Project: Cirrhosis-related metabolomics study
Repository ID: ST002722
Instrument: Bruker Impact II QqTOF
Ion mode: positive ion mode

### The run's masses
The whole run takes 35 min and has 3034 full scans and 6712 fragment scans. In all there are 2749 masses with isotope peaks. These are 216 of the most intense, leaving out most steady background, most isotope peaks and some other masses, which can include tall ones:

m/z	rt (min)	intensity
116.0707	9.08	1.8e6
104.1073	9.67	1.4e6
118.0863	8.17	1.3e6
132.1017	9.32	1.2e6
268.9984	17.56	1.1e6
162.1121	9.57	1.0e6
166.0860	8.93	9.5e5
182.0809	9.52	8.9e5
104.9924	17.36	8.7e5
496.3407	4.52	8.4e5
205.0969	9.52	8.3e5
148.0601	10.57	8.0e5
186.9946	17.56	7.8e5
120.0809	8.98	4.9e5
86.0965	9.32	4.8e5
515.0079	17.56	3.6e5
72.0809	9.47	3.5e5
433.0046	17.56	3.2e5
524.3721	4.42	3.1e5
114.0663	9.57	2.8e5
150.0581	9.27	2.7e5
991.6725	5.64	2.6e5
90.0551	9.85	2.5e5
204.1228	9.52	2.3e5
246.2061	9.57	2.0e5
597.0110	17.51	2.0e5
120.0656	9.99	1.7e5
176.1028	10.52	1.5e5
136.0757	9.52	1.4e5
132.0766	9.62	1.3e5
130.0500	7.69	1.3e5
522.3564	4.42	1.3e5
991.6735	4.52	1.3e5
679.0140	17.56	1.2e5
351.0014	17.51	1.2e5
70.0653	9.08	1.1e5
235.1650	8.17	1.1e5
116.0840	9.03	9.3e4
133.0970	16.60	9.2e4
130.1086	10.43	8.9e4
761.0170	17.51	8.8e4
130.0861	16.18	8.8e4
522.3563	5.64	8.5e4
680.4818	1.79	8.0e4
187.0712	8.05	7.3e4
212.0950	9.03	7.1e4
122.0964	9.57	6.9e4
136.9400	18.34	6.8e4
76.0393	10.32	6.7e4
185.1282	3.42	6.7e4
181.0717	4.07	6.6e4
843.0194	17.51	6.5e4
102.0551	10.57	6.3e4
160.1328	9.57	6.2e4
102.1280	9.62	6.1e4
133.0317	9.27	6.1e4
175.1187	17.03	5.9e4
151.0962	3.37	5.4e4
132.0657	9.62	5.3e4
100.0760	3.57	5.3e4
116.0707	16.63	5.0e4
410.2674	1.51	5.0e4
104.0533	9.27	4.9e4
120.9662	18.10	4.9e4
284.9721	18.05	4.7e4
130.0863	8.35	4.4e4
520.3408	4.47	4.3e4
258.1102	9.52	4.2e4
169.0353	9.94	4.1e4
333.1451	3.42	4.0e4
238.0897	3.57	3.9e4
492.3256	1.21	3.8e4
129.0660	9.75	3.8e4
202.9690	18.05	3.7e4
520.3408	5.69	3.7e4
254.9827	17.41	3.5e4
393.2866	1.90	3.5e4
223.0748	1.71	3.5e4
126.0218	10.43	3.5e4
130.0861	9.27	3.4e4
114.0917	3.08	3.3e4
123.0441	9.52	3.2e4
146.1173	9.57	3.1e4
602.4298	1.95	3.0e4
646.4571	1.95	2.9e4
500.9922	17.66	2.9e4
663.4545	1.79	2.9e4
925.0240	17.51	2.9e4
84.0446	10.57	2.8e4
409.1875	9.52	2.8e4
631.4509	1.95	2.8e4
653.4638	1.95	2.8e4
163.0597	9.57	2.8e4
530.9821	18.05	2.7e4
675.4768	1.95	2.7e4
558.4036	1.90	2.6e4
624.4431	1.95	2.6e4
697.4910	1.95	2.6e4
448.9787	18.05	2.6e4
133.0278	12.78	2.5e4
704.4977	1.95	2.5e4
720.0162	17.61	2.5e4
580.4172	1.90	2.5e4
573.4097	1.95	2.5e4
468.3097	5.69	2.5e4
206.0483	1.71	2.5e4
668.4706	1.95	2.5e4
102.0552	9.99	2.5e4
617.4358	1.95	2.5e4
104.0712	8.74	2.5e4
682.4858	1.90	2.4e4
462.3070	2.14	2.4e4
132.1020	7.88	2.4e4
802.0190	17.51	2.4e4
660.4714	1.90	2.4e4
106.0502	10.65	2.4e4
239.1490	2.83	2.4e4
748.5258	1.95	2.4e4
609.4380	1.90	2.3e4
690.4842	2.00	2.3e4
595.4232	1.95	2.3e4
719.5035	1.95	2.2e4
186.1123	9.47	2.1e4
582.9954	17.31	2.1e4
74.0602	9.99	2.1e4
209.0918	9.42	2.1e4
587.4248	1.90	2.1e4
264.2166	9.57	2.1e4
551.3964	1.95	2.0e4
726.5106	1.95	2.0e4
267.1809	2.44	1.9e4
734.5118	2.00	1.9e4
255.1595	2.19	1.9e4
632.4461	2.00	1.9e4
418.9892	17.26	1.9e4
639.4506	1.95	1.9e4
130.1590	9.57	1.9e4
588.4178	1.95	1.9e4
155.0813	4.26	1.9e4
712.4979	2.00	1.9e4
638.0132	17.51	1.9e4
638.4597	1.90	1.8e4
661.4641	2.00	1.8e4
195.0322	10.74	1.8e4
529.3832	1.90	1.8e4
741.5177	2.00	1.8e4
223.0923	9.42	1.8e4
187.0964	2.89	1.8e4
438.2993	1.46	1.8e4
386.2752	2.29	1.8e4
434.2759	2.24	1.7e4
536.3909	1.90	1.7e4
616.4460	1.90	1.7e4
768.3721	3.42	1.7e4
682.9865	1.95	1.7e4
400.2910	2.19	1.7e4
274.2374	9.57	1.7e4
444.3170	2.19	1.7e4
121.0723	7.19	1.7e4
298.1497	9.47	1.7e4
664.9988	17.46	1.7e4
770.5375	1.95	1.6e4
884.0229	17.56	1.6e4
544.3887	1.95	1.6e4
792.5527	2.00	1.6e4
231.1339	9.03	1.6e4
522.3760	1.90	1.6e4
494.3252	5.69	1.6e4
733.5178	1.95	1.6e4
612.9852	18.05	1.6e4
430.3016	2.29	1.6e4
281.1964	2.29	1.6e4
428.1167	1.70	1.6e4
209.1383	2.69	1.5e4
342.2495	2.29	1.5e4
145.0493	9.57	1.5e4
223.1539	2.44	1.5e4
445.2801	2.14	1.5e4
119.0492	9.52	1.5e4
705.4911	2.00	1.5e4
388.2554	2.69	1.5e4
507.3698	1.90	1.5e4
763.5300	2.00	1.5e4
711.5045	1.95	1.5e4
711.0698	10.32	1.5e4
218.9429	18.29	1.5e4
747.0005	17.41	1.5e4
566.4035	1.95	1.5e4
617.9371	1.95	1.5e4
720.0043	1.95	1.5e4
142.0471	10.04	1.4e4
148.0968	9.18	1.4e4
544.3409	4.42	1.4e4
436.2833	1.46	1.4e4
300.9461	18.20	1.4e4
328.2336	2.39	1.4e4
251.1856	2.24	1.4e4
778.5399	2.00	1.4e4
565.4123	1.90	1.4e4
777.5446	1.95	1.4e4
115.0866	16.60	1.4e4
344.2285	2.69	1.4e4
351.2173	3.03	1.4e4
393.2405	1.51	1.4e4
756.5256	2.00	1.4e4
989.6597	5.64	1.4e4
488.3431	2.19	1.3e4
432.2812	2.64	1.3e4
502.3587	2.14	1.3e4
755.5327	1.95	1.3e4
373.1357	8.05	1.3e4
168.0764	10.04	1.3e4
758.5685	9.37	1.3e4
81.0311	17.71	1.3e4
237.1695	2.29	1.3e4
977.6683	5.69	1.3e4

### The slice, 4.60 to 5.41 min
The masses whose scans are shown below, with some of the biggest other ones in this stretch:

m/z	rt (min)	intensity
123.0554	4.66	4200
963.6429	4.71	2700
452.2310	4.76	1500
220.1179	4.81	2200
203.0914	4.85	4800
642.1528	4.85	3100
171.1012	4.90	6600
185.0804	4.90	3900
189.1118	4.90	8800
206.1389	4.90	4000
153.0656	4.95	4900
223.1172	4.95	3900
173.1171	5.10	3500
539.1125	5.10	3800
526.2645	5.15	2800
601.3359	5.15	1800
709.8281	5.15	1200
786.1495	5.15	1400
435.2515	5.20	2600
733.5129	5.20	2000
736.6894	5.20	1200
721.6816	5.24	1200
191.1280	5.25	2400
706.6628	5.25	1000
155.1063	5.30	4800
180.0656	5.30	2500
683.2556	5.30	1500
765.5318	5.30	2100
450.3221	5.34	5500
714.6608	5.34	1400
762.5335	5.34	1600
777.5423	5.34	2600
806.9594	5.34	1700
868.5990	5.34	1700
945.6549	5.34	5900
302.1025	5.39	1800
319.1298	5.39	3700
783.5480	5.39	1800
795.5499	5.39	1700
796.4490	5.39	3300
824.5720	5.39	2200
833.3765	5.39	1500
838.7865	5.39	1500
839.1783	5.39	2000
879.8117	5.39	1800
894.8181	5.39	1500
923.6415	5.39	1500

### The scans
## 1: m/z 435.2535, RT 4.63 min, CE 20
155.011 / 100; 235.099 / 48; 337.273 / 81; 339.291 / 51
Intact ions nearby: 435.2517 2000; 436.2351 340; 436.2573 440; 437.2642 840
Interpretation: A weak lead: LPA 18:2, C21H39O7P, [M+H]+. A better scan would help confirm this.
Peak assignments: 155.011 C3H8O5P+; 235.099 C13H15O4+; 337.273 C21H37O3+ (loss of H3PO4); 339.291 C21H39O3+ (loss of HO4P)

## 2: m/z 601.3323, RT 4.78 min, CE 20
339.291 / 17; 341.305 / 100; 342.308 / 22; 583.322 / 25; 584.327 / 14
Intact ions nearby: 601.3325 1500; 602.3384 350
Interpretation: Likely the lipid LPI 18:0 (C27H53O12P, [M+H]+). A better scan would help confirm this.
Peak assignments: 339.291 C21H39O3+; 341.305 C21H41O3+; 583.322 C27H52O11P+ (loss of H2O)

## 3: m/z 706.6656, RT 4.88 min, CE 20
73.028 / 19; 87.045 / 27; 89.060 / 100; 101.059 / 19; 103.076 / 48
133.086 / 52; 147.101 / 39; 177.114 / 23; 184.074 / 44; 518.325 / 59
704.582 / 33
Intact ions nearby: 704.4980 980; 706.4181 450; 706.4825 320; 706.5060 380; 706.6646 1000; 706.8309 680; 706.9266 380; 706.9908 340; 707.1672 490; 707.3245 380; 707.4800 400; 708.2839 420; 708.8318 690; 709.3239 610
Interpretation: Low-mass fragments fit 89.060 C4H9O2+, 87.045 C4H7O2+, 73.028 C3H5O2+. Possible markers: 89.060 (polyethylene glycol unit). The spectrum may be mixed.

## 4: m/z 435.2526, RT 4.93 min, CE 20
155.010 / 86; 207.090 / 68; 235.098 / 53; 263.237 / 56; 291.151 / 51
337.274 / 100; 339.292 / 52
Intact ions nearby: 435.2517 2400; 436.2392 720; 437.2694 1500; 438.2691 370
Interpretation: Likely the lipid LPA 18:2 (C21H39O7P, [M+H]+).
Peak assignments: 155.010 C3H8O5P+; 235.098 C13H15O4+; 263.237 C18H31O+; 337.274 C21H37O3+ (loss of H3PO4); 339.292 C21H39O3+ (loss of HO4P)

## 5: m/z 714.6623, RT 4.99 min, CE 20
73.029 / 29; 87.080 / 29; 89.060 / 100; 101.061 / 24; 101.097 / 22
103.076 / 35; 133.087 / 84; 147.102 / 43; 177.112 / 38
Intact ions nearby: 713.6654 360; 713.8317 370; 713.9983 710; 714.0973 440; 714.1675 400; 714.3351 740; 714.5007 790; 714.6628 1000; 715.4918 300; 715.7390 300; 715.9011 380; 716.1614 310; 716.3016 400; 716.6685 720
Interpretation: Low-mass fragments fit 89.060 C4H9O2+, 73.029 C3H5O2+. Possible markers: 89.060 (polyethylene glycol unit). The spectrum may be mixed.

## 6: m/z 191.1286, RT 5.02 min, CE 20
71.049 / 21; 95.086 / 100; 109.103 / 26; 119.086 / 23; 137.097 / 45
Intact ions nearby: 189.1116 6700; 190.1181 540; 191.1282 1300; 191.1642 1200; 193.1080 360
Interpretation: Likely formula C9H18O4 ([M+H]+, ion C9H19O4+).
Possible structures for C9H18O4 [M+H]+ (probability): 3,8-dihydroxynonanoic acid, CC(O)CCCCC(O)CC(=O)O: 0.08; 3,9-dihydroxynonanoic acid, O=C(O)CC(O)CCCCCCO: 0.03; something else: 0.89
Peak assignments: 71.049 C4H7O+; 95.086 C7H11+; 109.103 C8H13+; 119.086 C9H11+; 137.097 C9H13O+ (loss of 3 H2O)

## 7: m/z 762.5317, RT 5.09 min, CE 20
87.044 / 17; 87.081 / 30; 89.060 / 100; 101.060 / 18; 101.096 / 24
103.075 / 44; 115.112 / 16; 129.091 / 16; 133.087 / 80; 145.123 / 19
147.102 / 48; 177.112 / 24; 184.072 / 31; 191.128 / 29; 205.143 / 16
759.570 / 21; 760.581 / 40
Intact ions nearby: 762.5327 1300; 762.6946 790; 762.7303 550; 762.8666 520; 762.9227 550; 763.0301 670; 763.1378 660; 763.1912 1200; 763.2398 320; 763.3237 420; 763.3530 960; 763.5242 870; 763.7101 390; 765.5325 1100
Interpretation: Low-mass fragments fit 89.060 C4H9O2+, 87.044 C4H7O2+. Possible markers: 89.060 (polyethylene glycol unit). The spectrum may be mixed.

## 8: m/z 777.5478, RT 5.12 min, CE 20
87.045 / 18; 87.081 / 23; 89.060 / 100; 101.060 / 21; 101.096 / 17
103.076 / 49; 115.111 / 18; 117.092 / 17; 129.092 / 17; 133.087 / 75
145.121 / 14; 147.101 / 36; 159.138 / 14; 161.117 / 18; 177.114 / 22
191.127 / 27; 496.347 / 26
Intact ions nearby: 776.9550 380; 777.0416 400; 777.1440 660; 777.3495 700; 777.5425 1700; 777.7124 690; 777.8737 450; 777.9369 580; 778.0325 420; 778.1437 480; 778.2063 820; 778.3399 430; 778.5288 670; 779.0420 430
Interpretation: Low-mass fragments fit 89.060 C4H9O2+, 87.045 C4H7O2+. Possible markers: 89.060 (polyethylene glycol unit). The spectrum may be mixed.

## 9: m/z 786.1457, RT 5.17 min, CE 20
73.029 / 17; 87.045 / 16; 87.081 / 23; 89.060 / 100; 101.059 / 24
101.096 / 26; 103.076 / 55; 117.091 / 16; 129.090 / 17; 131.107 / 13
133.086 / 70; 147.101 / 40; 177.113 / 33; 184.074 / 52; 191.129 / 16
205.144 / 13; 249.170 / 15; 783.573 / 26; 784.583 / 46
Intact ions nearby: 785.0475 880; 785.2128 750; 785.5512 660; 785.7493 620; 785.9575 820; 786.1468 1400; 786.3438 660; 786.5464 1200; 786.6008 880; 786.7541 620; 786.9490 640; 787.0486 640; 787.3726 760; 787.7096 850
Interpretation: Low-mass fragments fit 89.060 C4H9O2+, 87.045 C4H7O2+, 73.029 C3H5O2+. Possible markers: 89.060 (polyethylene glycol unit). The spectrum may be mixed.

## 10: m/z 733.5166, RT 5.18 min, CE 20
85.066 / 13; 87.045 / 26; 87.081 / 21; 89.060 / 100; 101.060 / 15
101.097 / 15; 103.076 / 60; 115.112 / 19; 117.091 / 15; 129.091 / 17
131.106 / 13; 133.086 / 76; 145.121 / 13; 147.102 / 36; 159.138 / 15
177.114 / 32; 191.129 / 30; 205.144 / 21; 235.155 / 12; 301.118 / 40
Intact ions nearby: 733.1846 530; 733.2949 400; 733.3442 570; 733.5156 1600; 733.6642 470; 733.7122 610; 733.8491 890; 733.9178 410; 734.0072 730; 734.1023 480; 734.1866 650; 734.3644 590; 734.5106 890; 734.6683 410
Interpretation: Low-mass fragments fit 89.060 C4H9O2+, 87.045 C4H7O2+. Possible markers: 89.060 (polyethylene glycol unit). The spectrum may be mixed.

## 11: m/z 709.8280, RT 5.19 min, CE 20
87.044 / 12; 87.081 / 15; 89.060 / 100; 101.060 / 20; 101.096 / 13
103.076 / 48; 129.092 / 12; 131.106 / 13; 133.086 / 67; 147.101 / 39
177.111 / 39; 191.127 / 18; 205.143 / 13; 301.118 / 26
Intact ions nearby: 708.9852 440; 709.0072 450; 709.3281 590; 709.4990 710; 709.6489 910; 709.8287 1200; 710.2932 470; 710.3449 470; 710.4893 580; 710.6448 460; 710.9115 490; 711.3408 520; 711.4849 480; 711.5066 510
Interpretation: Low-mass fragments fit 89.060 C4H9O2+, 87.044 C4H7O2+. Possible markers: 89.060 (polyethylene glycol unit). The spectrum may be mixed.

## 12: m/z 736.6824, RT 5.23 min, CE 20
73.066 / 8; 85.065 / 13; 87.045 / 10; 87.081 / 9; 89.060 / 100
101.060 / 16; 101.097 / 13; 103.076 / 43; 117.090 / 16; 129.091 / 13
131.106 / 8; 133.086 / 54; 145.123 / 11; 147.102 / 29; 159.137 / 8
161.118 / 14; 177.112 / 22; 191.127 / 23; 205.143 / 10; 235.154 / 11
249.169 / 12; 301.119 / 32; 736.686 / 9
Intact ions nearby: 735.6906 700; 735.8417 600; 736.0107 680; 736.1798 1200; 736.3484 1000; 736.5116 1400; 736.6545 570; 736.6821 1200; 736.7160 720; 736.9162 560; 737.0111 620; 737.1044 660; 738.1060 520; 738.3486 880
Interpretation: Low-mass fragments fit 89.060 C4H9O2+, 87.045 C4H7O2+. Possible markers: 89.060 (polyethylene glycol unit). The spectrum may be mixed.

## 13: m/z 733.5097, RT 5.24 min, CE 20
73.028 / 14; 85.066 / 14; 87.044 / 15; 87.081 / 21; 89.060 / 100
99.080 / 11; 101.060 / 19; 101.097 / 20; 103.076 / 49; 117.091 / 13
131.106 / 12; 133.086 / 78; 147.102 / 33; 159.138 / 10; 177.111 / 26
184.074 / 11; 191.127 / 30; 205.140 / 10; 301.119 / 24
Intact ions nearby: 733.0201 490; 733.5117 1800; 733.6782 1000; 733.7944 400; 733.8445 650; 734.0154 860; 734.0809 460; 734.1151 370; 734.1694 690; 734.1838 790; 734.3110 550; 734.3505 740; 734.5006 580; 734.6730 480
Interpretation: Low-mass fragments fit 89.060 C4H9O2+, 87.044 C4H7O2+, 73.028 C3H5O2+. Possible markers: 89.060 (polyethylene glycol unit). The spectrum may be mixed.

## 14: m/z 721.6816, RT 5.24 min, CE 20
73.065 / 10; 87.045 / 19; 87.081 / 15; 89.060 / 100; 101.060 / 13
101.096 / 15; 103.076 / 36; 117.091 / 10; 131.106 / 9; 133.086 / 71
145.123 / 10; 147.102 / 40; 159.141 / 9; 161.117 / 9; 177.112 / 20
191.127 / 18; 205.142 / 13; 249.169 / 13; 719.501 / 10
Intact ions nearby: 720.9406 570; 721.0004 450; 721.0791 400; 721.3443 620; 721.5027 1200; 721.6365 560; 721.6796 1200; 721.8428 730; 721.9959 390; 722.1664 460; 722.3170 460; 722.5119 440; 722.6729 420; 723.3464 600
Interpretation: Low-mass fragments fit 89.060 C4H9O2+, 87.045 C4H7O2+. Possible markers: 89.060 (polyethylene glycol unit). The spectrum may be mixed.

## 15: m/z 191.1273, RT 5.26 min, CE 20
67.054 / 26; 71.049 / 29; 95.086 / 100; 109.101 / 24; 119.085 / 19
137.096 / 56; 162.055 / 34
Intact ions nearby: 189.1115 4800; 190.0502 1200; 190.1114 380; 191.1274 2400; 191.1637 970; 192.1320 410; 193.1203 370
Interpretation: Likely formula C9H18O4 ([M+H]+, ion C9H19O4+).
Possible structures for C9H18O4 [M+H]+ (probability): 3,8-dihydroxynonanoic acid, CC(O)CCCCC(O)CC(=O)O: 0.08; 3,9-dihydroxynonanoic acid, O=C(O)CC(O)CCCCCCO: 0.03; something else: 0.89
Peak assignments: 67.054 C5H7+; 71.049 C4H7O+; 95.086 C7H11+; 109.101 C8H13+; 119.085 C9H11+; 137.096 C9H13O+ (loss of 3 H2O)

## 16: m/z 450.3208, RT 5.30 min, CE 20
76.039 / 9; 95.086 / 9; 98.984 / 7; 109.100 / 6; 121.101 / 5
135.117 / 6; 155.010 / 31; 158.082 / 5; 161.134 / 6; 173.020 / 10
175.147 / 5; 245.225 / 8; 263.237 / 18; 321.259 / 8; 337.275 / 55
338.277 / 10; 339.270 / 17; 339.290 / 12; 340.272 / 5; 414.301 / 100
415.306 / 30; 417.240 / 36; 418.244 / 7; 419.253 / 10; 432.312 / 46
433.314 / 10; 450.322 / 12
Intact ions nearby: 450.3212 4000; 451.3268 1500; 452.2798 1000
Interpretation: Likely formula C26H43NO5 ([M+H]+, ion C26H44NO5+). Likely class: Steroids and steroid derivatives.
Possible structures for C26H43NO5 [M+H]+ (probability): glycodeoxycholic acid, CC(CCC(=O)NCC(=O)O)C1CCC2C3CCC4CC(O)CCC4(C)C3CC(O)C12C: 0.13; Glycohyodeoxycholic acid, CC(CCC(=O)NCC(=O)O)C1CCC2C3CC(O)C4CC(O)CCC4(C)C3CCC12C: 0.07; Glycoursodeoxycholic acid, CC(CCC(=O)NCC(=O)O)C1CCC2C3C(O)CC4CC(O)CCC4(C)C3CCC12C: 0.04; something else: 0.76
Peak assignments: 76.039 C2H6NO2+; 95.086 C7H11+; 109.100 C8H13+; 121.101 C9H13+; 135.117 C10H15+; 158.082 C7H12NO3+; 161.134 C12H17+; 175.147 C13H19+; 245.225 C18H29+; 263.237 C18H31O+; 321.259 C24H33+; 337.275 C21H37O3+; 339.270 C24H35O+; 339.290 C21H39O3+; 414.301 C26H40NO3+ (loss of 2 H2O); 432.312 C26H42NO4+ (loss of H2O); 450.322 precursor

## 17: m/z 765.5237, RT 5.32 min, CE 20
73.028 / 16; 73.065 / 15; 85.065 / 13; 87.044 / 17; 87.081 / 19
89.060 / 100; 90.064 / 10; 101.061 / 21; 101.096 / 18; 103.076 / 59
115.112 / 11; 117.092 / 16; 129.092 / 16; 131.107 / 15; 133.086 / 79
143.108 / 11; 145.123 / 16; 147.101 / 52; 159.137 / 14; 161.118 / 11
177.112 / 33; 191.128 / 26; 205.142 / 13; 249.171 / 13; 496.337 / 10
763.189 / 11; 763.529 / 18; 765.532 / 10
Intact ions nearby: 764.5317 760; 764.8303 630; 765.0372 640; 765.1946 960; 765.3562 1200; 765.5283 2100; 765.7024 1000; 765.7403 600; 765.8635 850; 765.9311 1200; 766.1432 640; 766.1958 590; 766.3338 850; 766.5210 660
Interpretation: Low-mass fragments fit 89.060 C4H9O2+, 87.044 C4H7O2+, 73.028 C3H5O2+. Possible markers: 89.060 (polyethylene glycol unit). The spectrum may be mixed.

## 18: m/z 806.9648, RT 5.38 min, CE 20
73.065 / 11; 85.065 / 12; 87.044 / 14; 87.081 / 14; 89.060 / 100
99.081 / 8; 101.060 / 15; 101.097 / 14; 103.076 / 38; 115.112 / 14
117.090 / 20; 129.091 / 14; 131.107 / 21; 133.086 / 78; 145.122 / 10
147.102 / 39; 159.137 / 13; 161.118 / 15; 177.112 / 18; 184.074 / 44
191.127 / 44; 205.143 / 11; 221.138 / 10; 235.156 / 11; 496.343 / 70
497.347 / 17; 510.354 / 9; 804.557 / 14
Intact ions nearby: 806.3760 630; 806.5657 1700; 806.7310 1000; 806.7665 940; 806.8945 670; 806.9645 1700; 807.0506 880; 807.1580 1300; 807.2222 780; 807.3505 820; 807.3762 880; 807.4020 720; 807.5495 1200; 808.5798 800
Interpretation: Low-mass fragments fit 89.060 C4H9O2+, 87.044 C4H7O2+. Possible markers: 89.060 (polyethylene glycol unit). The spectrum may be mixed.

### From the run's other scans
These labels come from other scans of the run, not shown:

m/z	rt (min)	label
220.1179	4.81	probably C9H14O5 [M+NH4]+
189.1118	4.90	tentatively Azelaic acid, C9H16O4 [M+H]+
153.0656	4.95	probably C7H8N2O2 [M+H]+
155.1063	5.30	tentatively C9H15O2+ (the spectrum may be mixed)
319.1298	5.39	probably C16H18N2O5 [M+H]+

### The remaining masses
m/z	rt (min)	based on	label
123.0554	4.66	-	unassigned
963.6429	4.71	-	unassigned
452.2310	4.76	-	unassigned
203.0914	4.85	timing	probably [M+H]+ of the molecule that gives 220.1179 (C9H14O5)
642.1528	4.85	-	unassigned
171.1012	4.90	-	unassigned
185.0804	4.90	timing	probably [M+H-H2O]+ of the molecule that gives 220.1179 (C9H14O5)
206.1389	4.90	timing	probably [M+NH4]+ of the molecule that gives 189.1118 (tentatively Azelaic acid)
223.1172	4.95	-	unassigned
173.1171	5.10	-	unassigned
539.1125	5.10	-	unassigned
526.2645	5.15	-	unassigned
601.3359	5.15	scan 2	likely LPI 18:0, C27H53O12P [M+H]+
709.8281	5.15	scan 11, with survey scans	probably an isotope peak of 709.1667
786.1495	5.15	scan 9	unassigned
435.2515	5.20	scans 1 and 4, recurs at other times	likely LPA 18:2, C21H39O7P [M+H]+ (perhaps background, or a peak's tail)
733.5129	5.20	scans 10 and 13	unassigned
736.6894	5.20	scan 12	unassigned
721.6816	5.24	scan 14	unassigned
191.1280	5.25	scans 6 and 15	probably C9H18O4 [M+H]+
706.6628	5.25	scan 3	unassigned
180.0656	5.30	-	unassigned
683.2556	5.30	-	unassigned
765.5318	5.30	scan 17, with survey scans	probably an isotope peak of 765.1998
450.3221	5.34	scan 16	probably C26H43NO5 [M+H]+
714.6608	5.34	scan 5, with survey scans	probably an isotope peak of 713.9995
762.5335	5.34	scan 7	unassigned
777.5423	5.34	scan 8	unassigned
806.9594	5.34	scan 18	unassigned
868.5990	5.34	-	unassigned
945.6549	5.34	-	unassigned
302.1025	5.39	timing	probably [M+H-NH3]+ of the molecule that gives 319.1298 (C16H18N2O5)
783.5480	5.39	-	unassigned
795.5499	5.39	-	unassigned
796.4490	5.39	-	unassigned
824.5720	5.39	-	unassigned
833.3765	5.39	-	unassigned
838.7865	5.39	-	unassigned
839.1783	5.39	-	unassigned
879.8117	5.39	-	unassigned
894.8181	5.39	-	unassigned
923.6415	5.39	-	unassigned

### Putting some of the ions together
- At 4.81 min, 3 masses probably come from one molecule, C9H14O5: 220.1179 [M+NH4]+, 203.0914 [M+H]+ and 185.0804 [M+H-H2O]+.
- At 4.90 min, 2 masses probably come from one molecule, tentatively Azelaic acid (C9H16O4): 189.1118 [M+H]+ and 206.1389 [M+NH4]+.
- At 5.39 min, 2 masses probably come from one molecule, C16H18N2O5: 319.1298 [M+H]+ and 302.1025 [M+H-NH3]+.